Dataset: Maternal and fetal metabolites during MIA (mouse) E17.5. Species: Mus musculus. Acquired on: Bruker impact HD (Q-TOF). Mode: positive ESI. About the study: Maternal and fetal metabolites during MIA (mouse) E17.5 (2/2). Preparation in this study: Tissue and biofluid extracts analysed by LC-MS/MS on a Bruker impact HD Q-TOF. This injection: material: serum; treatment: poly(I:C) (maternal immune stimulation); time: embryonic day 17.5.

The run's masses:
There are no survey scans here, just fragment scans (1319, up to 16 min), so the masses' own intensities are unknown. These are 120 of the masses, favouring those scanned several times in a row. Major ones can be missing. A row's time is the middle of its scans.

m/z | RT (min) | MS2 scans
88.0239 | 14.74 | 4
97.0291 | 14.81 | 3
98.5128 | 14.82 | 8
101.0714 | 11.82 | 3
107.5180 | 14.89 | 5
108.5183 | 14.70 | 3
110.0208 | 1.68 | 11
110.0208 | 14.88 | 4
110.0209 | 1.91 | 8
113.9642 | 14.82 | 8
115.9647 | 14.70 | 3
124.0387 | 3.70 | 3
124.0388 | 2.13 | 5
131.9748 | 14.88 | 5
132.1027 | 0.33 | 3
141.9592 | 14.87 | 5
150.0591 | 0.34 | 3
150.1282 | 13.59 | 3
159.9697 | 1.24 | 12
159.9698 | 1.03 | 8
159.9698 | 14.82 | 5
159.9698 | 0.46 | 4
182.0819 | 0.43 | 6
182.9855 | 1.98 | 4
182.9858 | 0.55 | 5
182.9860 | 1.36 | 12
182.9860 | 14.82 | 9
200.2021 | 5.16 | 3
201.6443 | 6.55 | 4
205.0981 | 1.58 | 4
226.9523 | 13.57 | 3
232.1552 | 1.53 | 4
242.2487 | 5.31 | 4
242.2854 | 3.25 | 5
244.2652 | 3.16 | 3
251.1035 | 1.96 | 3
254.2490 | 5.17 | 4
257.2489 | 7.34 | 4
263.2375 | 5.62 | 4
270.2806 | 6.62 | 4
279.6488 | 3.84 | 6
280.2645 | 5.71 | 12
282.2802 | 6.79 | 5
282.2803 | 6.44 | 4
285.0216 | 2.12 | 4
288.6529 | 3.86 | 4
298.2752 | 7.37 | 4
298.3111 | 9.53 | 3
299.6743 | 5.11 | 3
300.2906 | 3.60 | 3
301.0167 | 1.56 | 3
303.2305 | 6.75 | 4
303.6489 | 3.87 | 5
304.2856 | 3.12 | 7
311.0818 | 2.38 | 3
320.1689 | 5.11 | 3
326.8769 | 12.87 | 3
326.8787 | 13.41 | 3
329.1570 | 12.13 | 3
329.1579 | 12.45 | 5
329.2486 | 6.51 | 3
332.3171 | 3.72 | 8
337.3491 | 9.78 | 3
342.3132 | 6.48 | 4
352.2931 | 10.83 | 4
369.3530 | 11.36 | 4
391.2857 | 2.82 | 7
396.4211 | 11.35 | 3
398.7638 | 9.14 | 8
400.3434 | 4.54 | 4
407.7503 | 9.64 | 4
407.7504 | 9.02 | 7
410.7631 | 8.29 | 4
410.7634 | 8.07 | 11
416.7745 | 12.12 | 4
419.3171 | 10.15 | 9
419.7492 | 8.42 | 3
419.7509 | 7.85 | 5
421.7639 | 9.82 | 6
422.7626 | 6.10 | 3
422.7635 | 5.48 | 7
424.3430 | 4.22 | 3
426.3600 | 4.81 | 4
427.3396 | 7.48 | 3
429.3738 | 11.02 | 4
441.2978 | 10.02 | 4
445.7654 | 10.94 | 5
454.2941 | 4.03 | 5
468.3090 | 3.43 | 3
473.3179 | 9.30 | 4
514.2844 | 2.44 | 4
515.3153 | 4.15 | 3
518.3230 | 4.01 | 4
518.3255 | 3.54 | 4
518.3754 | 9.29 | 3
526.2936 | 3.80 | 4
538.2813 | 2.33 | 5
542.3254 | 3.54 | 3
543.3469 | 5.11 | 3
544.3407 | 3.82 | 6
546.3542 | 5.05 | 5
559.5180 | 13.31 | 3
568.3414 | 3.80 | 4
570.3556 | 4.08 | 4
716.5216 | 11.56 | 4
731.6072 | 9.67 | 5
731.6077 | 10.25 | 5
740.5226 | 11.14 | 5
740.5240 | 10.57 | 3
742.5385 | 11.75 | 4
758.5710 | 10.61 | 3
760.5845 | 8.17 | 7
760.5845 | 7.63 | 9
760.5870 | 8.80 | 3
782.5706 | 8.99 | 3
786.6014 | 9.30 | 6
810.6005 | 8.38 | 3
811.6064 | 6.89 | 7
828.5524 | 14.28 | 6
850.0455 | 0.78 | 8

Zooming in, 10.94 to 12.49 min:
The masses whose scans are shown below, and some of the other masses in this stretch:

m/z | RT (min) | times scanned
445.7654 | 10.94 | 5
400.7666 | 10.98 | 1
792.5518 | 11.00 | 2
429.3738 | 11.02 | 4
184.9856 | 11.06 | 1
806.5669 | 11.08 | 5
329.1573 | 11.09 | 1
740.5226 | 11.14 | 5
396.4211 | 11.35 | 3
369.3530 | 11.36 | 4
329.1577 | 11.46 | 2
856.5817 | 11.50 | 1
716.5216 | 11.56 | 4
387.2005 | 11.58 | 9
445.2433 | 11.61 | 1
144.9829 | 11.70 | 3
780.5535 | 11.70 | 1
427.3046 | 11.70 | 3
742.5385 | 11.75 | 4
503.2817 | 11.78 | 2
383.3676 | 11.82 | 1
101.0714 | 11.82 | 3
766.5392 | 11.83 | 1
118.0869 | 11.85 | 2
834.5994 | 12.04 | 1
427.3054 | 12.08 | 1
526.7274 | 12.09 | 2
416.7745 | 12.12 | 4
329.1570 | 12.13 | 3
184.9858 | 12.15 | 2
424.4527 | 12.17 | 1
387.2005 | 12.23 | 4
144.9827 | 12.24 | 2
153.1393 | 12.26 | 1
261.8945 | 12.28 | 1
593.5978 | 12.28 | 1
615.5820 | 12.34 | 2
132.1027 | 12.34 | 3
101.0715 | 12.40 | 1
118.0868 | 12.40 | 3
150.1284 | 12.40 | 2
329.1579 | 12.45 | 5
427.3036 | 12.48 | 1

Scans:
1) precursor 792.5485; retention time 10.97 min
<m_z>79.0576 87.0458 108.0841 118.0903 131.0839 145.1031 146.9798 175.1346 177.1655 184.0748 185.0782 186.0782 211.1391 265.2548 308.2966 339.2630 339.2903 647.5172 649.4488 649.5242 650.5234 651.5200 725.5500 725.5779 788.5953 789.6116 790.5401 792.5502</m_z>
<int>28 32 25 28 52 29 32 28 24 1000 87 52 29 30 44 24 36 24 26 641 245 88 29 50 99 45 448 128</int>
Ion formula probably C45H79NO8P+.
Peak assignments: 792.5502: precursor; 650.5234: C39H73NO4P+ (C6H6O4 lost); 649.5242: C43H69O4+; 308.2966: C20H38NO+

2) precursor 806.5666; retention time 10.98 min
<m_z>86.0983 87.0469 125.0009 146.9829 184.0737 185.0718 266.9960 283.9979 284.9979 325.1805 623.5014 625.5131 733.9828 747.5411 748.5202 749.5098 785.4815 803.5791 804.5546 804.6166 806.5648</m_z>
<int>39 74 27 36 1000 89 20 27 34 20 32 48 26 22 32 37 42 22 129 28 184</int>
Likely the lipid PC 38:6 (C46H80NO8P, [M+H]+). (p = 0.75).
Peak assignments: 806.5648: precursor; 184.0737: C5H15NO4P+

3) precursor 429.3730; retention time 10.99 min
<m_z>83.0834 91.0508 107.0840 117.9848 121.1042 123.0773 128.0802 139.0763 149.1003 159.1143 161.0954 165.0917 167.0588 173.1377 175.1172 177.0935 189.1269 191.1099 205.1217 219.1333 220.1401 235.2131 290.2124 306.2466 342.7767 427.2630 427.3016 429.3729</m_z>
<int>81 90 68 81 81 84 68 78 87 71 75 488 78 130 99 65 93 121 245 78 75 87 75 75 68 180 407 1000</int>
Composition C29H49O2+; not identified further.

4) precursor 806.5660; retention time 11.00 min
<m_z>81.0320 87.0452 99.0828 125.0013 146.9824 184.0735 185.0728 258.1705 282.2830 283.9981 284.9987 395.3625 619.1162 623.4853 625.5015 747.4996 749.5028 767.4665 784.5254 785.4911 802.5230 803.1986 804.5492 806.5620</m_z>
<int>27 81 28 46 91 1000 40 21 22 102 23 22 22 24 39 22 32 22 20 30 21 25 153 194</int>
C46H81NO8P+; most likely C46H80NO8P as [M+H]+. No structure assigned. (p = 0.82). Likely class: Glycerophospholipids.
Peak assignments: 806.5620: precursor; 184.0735: C5H15NO4P+; 87.0452: C4H7O2+

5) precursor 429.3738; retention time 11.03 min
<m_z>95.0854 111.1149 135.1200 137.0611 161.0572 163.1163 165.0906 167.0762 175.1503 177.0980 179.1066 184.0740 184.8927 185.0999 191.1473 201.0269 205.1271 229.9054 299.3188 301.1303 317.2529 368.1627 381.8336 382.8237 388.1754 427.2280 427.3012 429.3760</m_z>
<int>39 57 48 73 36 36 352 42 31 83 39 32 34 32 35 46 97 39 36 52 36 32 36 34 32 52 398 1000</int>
Ion formula probably C29H49O2+.

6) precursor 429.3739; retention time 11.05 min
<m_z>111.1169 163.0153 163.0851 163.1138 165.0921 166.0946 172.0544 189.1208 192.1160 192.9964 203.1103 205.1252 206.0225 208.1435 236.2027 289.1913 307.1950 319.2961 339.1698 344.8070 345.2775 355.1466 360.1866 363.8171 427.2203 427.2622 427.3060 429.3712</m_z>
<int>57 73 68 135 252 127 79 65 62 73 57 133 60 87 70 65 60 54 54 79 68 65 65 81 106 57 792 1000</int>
Ion formula probably C29H49O2+.

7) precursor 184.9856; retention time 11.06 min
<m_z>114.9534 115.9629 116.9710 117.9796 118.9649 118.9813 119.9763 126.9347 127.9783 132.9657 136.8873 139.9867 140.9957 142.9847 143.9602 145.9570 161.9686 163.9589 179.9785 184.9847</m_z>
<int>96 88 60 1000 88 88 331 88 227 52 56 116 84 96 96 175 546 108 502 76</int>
Reads as inorganic or metal-containing ion. (p = 0.80)

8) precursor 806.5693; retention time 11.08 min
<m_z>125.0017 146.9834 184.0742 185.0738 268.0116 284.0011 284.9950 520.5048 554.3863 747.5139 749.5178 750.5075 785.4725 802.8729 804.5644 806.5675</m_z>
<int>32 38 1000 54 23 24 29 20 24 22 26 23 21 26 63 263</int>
C46H81NO8P+; most likely C46H80NO8P as [M+H]+. No structure assigned. (p = 0.88) Likely class: Glycerophospholipids. This scan alone may not settle the call.

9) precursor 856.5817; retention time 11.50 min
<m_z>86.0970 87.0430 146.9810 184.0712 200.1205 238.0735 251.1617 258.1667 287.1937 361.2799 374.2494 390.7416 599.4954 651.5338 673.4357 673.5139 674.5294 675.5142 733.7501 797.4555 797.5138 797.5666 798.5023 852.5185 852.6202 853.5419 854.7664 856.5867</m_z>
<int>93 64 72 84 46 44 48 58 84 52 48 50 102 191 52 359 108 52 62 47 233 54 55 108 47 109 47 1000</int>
Likely the lipid PC 40:6 (C48H84NO8P, [M+Na]+). (p = 0.75).
Peak assignments: 856.5867: precursor; 798.5023: C44H74NNaO8P+ (C4H10 lost); 797.5138: C45H75NaO8P+ (C3H9N lost); 258.1667: C11H25NNaO4+; 251.1617: C13H24NaO3+; 146.9810: C2H5NaO4P+; 87.0430: C4H7O2+; 86.0970: C5H12N+

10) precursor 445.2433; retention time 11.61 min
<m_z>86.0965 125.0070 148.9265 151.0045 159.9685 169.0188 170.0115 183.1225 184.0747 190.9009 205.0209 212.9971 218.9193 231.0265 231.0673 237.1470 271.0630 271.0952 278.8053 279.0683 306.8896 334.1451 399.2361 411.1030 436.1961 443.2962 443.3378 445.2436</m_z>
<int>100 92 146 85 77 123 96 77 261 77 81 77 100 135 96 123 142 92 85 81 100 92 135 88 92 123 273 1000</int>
Precursor loses CH2O2 to 399.2361. By mass alone: 86.0965 C5H12N+. No formula scored well. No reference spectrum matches.

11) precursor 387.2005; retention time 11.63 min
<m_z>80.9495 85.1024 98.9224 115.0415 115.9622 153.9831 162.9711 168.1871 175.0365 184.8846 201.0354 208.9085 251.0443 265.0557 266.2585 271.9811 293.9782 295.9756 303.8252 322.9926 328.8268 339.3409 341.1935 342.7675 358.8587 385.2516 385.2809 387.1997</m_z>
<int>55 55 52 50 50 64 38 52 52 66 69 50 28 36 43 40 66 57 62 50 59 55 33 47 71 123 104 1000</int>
Precursor loses CH2O2 to 341.1935. By mass alone: 85.1024 C6H13+. No formula scored well. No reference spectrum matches.

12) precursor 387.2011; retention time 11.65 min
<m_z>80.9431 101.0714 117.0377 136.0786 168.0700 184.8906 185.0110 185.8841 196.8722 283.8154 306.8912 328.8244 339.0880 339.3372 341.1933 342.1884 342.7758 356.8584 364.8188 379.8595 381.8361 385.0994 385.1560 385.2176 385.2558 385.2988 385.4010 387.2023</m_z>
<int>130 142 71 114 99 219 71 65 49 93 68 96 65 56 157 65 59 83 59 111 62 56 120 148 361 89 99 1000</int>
Precursor loses CH2O2 to 341.1933. By mass alone: 101.0714 C4H9N2O+. No formula scored well. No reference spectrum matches.

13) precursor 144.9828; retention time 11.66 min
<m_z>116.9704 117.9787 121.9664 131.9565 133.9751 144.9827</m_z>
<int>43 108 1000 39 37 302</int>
Reads as inorganic or metal-containing ion. (p = 0.80)

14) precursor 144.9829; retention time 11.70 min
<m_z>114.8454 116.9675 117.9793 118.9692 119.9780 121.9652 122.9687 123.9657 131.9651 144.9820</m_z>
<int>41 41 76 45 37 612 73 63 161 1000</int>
Reads as inorganic or metal-containing ion. (p = 0.80)

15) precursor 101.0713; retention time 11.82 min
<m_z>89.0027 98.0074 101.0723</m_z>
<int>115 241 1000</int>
Ion formula probably C4H9N2O+. This scan alone may not settle the call.

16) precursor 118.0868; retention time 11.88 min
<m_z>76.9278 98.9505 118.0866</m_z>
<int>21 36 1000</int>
Ion formula probably C5H12NO2+. This scan alone may not settle the call.

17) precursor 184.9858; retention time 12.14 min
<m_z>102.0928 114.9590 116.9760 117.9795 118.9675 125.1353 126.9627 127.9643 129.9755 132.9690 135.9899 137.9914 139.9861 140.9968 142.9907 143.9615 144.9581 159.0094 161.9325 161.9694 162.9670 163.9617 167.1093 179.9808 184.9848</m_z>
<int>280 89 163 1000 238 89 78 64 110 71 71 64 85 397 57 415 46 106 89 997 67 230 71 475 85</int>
Reads as inorganic or metal-containing ion. (p = 0.80)

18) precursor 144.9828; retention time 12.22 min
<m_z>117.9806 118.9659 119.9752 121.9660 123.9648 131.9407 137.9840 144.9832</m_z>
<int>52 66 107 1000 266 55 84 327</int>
Reads as inorganic or metal-containing ion. (p = 0.80)

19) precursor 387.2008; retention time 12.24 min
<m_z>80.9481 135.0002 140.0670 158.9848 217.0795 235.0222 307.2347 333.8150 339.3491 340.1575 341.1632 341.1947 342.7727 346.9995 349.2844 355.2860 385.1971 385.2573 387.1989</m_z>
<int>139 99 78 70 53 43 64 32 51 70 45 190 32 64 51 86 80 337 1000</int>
Precursor loses CH2O2 to 341.1947, HPO3 to 307.2347. No formula scored well. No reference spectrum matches.

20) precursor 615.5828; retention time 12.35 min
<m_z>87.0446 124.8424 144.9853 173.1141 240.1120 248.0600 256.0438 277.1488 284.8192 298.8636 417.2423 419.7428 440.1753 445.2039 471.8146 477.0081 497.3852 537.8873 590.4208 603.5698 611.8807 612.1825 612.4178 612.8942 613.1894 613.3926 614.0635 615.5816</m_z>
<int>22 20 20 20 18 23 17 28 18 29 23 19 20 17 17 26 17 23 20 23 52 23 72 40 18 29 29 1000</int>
Ion formula probably C38H76N2NaO2+. Another ion of the same compound would help confirm this.

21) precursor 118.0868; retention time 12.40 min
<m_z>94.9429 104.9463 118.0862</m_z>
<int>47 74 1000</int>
Ion formula probably C5H12NO2+. This scan alone may not settle the call.

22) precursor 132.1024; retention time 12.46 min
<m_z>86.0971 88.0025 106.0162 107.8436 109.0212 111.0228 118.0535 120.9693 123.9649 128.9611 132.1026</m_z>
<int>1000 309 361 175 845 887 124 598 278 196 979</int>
C6H14NO2+; most likely C6H13NO2 as [M+H]+. No structure assigned. Some main peaks are unassigned, so the spectrum may be mixed.

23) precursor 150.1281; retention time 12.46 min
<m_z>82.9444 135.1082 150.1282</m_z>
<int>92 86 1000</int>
Ion formula probably C10H16N+. This scan alone may not settle the call.

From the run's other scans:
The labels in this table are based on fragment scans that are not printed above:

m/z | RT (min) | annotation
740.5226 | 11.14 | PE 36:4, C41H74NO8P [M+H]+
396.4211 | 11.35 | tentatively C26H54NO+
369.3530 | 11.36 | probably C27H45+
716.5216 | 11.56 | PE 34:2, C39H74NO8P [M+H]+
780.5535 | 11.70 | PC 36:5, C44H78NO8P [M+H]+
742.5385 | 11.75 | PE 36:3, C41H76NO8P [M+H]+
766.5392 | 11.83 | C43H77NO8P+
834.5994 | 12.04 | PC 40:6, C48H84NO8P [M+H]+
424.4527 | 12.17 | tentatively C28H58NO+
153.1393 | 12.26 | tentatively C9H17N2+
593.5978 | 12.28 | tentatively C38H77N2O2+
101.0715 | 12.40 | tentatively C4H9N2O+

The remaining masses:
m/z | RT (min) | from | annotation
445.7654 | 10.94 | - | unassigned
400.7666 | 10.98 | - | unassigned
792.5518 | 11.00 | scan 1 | tentatively C45H79NO8P+
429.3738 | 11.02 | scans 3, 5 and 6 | probably C29H49O2+
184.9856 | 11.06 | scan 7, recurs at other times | probably an inorganic or metal-containing ion (perhaps background, or a peak's tail)
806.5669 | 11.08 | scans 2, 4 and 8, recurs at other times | likely PC 38:6, C46H80NO8P [M+H]+ (perhaps background, or a peak's tail)
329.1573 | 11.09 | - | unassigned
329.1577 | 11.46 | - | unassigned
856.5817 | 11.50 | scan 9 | likely PC 40:6, C48H84NO8P [M+Na]+
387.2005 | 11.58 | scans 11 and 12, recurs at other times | unassigned (perhaps background, or a peak's tail)
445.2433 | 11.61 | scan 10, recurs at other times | unassigned (perhaps background, or a peak's tail)
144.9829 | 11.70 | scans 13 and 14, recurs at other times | probably an inorganic or metal-containing ion (perhaps background, or a peak's tail)
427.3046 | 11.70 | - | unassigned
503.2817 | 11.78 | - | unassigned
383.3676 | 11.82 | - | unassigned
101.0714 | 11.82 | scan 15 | tentatively C4H9N2O+
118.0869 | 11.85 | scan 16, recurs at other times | tentatively C5H12NO2+ (perhaps background, or a peak's tail)
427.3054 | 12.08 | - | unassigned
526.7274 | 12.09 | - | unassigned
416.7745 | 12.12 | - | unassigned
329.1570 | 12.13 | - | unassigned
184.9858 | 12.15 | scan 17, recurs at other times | probably an inorganic or metal-containing ion (perhaps background, or a peak's tail)
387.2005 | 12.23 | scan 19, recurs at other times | unassigned (perhaps background, or a peak's tail)
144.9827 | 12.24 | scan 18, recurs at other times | probably an inorganic or metal-containing ion (perhaps background, or a peak's tail)
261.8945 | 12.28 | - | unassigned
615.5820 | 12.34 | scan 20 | tentatively C38H76N2NaO2+
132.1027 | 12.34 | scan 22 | probably C6H13NO2 [M+H]+ (the spectrum may be mixed)
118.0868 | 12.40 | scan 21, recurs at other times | tentatively C5H12NO2+ (perhaps background, or a peak's tail)
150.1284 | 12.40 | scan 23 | tentatively C10H16N+
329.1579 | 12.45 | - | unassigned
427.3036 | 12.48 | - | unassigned